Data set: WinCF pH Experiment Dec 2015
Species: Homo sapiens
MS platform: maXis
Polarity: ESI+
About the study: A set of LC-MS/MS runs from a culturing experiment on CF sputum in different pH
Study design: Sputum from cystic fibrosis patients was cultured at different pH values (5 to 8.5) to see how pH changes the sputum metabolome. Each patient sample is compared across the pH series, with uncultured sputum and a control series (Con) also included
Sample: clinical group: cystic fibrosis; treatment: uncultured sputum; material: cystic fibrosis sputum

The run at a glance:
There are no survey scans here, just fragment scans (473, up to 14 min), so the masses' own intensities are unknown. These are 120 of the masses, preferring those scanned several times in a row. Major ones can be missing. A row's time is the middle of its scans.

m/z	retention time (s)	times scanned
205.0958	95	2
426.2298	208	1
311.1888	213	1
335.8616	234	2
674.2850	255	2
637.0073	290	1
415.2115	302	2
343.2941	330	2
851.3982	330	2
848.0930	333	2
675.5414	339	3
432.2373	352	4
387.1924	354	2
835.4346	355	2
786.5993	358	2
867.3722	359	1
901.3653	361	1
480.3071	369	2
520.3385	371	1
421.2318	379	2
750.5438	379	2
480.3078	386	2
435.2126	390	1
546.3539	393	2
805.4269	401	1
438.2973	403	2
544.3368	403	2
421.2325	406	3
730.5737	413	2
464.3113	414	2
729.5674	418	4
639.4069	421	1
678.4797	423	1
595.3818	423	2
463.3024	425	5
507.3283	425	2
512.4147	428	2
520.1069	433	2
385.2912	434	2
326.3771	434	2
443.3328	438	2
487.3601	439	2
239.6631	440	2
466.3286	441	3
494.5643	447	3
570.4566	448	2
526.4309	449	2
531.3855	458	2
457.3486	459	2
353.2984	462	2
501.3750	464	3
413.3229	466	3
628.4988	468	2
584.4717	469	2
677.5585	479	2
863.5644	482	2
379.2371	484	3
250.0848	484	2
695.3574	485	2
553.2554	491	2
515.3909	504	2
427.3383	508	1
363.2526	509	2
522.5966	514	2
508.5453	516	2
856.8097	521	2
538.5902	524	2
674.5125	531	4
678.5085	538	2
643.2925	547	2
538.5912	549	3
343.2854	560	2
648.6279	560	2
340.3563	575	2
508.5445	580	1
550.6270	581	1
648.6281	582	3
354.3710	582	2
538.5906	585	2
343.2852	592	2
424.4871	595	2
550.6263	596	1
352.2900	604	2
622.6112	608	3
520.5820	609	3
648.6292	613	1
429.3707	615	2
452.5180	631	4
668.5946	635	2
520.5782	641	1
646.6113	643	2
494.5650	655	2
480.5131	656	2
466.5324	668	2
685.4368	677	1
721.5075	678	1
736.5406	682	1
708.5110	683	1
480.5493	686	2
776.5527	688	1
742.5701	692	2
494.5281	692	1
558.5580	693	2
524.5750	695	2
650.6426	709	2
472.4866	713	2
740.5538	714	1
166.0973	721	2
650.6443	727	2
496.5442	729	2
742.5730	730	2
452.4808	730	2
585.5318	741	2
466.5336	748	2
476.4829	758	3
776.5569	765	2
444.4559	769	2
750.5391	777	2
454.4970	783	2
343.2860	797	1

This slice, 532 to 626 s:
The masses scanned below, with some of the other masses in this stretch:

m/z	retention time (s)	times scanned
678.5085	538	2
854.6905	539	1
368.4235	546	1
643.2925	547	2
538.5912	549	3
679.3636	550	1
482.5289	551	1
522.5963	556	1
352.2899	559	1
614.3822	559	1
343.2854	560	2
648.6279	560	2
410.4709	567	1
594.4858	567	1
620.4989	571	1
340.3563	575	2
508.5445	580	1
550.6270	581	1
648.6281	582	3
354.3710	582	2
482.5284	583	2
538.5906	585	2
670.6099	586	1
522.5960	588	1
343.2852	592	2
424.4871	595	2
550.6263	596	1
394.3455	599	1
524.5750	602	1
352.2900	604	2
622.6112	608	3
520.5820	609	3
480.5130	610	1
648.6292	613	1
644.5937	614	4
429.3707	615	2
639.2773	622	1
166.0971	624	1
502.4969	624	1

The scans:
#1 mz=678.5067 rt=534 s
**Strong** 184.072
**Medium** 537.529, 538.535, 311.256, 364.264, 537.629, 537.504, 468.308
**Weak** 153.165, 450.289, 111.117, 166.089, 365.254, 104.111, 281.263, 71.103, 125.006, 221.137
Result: Lipid: PC 28:0 (C36H72NO8P, [M+H]+).
Peak formulas, by exact mass:
m/z 111.117 C8H15+
m/z 311.256 C19H35O3+
m/z 364.264 C25H34NO+
m/z 468.308 C22H47NO7P+

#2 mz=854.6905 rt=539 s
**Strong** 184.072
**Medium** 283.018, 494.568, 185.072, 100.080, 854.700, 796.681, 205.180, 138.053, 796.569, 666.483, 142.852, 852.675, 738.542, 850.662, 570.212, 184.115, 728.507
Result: Lipid: PC O-42:3 (C50H96NO7P, [M+H]+).
Peak formulas, by exact mass:
m/z 138.053 C7H8NO2+
m/z 205.180 C11H25O3+
m/z 854.700 precursor

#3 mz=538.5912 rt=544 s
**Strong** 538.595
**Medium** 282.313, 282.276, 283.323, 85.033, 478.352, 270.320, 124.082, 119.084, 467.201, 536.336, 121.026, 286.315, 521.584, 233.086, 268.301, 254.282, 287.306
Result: Candidate ion formulas, none certain: C36H76NO+, score 0.22.

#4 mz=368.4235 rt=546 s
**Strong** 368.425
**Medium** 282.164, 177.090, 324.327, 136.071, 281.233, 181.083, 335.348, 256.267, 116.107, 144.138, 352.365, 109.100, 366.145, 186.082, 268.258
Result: Ion formula probably C25H54N+. This scan alone may not settle the call.

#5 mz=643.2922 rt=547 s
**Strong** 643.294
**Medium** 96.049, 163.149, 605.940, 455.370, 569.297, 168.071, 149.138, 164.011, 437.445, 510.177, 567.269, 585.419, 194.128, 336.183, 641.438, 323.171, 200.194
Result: Ion formula probably C33H50NaO7P2+. This ion alone may not settle the call.

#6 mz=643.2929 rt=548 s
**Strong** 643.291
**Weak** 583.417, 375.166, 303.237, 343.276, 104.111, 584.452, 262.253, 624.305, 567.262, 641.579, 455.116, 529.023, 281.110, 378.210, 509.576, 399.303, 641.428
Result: Ion formula probably C33H50NaO7P2+. This ion alone may not settle the call.

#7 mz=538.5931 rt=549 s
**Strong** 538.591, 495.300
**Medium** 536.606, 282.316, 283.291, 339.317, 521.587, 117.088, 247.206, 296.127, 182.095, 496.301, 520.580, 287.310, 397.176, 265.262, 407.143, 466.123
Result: Ion formula probably C36H76NO+. This scan alone may not settle the call.

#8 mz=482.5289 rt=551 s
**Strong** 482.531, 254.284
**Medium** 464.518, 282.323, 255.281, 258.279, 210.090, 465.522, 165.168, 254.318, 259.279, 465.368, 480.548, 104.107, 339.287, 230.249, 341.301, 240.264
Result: Precursor loses H2O to 464.518. Small ions: 104.107 C5H14NO+. Possible markers: 104.107 (choline).

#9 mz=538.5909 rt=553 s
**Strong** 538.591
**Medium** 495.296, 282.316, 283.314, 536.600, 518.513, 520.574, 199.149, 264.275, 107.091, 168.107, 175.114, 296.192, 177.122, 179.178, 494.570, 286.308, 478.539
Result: Ion formula probably C36H76NO+. This scan alone may not settle the call.

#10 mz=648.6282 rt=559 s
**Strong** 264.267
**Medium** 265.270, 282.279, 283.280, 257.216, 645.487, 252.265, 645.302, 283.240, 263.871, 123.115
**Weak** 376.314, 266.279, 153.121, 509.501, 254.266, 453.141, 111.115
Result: Fragments are those of a ceramide. Mass fits Cer 18:1;O2/24:1, C42H81NO3, as [M+H]+.
Peak formulas, by exact mass:
m/z 264.267 C18H34N+
m/z 282.279 C18H36NO+
m/z 283.240 C21H31+

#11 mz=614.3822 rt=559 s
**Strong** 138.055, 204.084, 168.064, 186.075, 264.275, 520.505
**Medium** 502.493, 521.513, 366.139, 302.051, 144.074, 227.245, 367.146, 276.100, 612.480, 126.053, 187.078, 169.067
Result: Small ions: 138.055 C7H8NO2+.

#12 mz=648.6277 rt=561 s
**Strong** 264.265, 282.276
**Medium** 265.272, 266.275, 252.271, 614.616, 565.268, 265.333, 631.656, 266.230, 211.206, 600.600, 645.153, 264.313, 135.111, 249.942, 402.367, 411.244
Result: Cer 18:1;O2/24:1, C42H81NO3, [M+H]+; ceramide by its class-specific fragments. Double-bond positions are not determined.
Peak formulas, by exact mass:
m/z 211.206 C14H27O+

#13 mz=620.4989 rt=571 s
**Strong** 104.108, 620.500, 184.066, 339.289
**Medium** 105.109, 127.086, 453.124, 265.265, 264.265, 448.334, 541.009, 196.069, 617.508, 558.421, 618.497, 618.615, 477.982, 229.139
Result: Ion formula probably C34H71NO6P+.

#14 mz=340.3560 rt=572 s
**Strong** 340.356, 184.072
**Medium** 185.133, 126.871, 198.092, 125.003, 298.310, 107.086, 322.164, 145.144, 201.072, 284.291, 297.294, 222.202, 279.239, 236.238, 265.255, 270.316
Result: Precursor loses C3H6 to 298.310. Small ions: 107.086 C8H11+.

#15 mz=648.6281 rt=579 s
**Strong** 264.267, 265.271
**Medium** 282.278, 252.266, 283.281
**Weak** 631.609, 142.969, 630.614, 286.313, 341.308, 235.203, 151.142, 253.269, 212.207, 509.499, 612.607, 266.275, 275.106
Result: The fragments point to ceramide: Cer 18:1;O2/24:1, C42H81NO3, [M+H]+.
Peak formulas, by exact mass:
m/z 264.267 C18H34N+
m/z 282.278 C18H36NO+
m/z 630.614 C42H80NO2+

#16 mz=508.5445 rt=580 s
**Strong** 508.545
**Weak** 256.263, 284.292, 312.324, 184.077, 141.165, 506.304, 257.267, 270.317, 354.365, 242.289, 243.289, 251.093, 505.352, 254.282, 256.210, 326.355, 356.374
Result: Candidate ion formulas, none certain: C34H70NO+, score 0.26.

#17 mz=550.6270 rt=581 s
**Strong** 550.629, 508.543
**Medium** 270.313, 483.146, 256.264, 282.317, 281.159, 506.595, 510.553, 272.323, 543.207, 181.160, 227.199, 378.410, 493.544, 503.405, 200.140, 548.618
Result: Ion formula probably C38H80N+.

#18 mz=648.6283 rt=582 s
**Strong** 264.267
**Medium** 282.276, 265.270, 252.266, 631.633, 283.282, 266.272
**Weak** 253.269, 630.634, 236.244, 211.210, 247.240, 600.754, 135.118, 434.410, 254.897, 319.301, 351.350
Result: [M+H]+ of Cer 18:1;O2/24:1, C42H81NO3 (rule-based lipid annotation).
Peak formulas, by exact mass:
m/z 252.266 C17H34N+
m/z 264.267 C18H34N+
m/z 282.276 C18H36NO+

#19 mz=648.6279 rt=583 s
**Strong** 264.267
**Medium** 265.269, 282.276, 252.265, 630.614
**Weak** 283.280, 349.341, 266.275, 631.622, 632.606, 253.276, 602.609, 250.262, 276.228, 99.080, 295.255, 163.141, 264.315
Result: The fragments point to ceramide: Cer 18:1;O2/24:1, C42H81NO3, [M+H]+.
Peak formulas, by exact mass:
m/z 264.267 C18H34N+
m/z 630.614 C42H80NO2+

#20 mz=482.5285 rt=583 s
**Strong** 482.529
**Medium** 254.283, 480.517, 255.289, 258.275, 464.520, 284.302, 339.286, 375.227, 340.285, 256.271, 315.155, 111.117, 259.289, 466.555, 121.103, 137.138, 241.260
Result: Composition C32H68NO+; not identified further. This scan alone may not settle the call.

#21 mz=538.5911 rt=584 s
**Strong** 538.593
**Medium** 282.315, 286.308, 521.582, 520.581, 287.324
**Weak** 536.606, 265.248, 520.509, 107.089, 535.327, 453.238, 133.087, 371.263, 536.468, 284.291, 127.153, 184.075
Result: Ion formula probably C36H76NO+.

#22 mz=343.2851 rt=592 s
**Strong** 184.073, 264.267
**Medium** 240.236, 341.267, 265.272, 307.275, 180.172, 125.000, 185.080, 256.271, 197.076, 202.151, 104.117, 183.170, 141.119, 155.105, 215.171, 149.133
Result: Small ions: 104.117 C4H14N3+.

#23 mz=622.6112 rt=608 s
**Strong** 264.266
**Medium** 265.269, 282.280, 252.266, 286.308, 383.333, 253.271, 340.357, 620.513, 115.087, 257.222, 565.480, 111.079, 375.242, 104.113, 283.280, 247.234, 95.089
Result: Lipid: Cer 18:1;O2/22:0 (C40H79NO3, [M+H]+).
Peak formulas, by exact mass:
m/z 111.079 C7H11O+
m/z 252.266 C17H34N+
m/z 264.266 C18H34N+
m/z 282.280 C18H36NO+
m/z 286.308 C18H40NO+
m/z 340.357 C22H46NO+

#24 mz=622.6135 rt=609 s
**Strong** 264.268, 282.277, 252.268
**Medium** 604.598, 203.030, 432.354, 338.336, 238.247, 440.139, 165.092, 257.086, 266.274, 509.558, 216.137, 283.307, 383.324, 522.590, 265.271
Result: C40H80NO3+; most likely C40H79NO3 as [M+H]+. No structure assigned. Confidence 0.77. Class: Sphingolipids. This scan alone may not settle the call.
Peak formulas, by exact mass:
m/z 252.268 C17H34N+
m/z 264.268 C18H34N+
m/z 282.277 C18H36NO+
m/z 604.598 C40H78NO2+

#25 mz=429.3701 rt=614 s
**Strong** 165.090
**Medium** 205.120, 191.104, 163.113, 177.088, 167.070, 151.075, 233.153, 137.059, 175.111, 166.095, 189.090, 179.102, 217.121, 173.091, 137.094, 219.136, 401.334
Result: Composition C29H49O2+; not identified further. Confidence 0.99.
Peak formulas, by exact mass:
m/z 137.059 C8H9O2+
m/z 151.075 C9H11O2+
m/z 165.090 C10H13O2+
m/z 175.111 C12H15O+
m/z 189.090 C12H13O2+
m/z 205.120 C13H17O2+
m/z 217.121 C14H17O2+
m/z 219.136 C14H19O2+
m/z 233.153 C15H21O2+

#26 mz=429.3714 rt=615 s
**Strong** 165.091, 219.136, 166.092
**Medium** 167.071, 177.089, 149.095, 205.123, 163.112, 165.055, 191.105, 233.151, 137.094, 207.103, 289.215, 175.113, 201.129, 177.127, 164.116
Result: Ion formula probably C29H49O2+. Confidence 0.85.
Peak formulas, by exact mass:
m/z 137.094 C9H13O+
m/z 149.095 C10H13O+
m/z 163.112 C11H15O+
m/z 165.091 C10H13O2+
m/z 177.089 C11H13O2+
m/z 177.127 C12H17O+
m/z 191.105 C12H15O2+
m/z 205.123 C13H17O2+
m/z 219.136 C14H19O2+
m/z 289.215 C19H29O2+

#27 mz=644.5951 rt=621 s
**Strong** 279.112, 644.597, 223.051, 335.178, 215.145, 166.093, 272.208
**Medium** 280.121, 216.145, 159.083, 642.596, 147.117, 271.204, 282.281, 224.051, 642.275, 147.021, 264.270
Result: Ion formula probably C40H79NNaO3+. This ion alone may not settle the call.

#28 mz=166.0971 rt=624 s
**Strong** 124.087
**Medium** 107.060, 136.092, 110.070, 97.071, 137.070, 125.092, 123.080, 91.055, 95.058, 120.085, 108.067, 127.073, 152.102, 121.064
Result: C8H12N3O+; most likely C8H11N3O as [M+H]+. No structure assigned. Confidence 0.92.
Peak formulas, by exact mass:
m/z 91.055 C7H7+
m/z 107.060 C6H7N2+
m/z 110.070 C5H8N3+
m/z 124.087 C6H10N3+
m/z 137.070 C7H9N2O+
Structure candidates for C8H11N3O [M+H]+, most likely first:
N-(4,6-dimethylpyrimidin-2-yl)acetamide, CC(=O)Nc1nc(C)cc(C)n1, p=0.18
other, p=0.82

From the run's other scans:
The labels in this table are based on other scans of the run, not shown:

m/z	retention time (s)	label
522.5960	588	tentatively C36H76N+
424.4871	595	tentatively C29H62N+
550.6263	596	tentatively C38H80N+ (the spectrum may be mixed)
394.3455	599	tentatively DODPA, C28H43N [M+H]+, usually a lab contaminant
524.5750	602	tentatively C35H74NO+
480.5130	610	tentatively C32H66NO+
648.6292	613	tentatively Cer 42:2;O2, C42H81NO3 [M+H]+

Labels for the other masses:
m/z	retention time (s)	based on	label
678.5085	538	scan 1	PC 28:0, C36H72NO8P [M+H]+
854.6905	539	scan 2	PC O-42:3, C50H96NO7P [M+H]+
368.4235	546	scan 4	tentatively C25H54N+
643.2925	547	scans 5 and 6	tentatively C33H50NaO7P2+
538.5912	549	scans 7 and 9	tentatively C36H76NO+
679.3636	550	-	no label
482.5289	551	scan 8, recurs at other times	no label (perhaps background, or a peak's tail)
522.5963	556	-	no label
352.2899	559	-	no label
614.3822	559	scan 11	no label
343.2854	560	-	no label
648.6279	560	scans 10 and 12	Cer 18:1;O2/24:1, C42H81NO3 [M+H]+
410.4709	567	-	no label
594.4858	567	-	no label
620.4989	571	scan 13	tentatively C34H71NO6P+
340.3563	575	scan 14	no label
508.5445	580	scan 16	no label
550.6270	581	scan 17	tentatively C38H80N+
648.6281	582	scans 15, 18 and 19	Cer 18:1;O2/24:1, C42H81NO3 [M+H]+
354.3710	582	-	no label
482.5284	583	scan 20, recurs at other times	probably C32H68NO+ (perhaps background, or a peak's tail)
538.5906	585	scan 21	tentatively C36H76NO+
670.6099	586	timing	probably [M+Na]+ of the molecule that gives 648.6281 (Cer 18:1;O2/24:1)
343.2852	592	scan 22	no label
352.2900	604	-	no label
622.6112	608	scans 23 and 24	Cer 18:1;O2/22:0, C40H79NO3 [M+H]+
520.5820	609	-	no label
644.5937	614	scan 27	tentatively C40H79NNaO3+
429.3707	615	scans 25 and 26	C29H49O2+
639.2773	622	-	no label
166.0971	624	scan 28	probably C8H11N3O [M+H]+
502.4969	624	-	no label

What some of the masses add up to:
- At 582 s, 2 masses probably come from one molecule, Cer 18:1;O2/24:1 (C42H81NO3): 648.6281 [M+H]+ and 670.6099 [M+Na]+.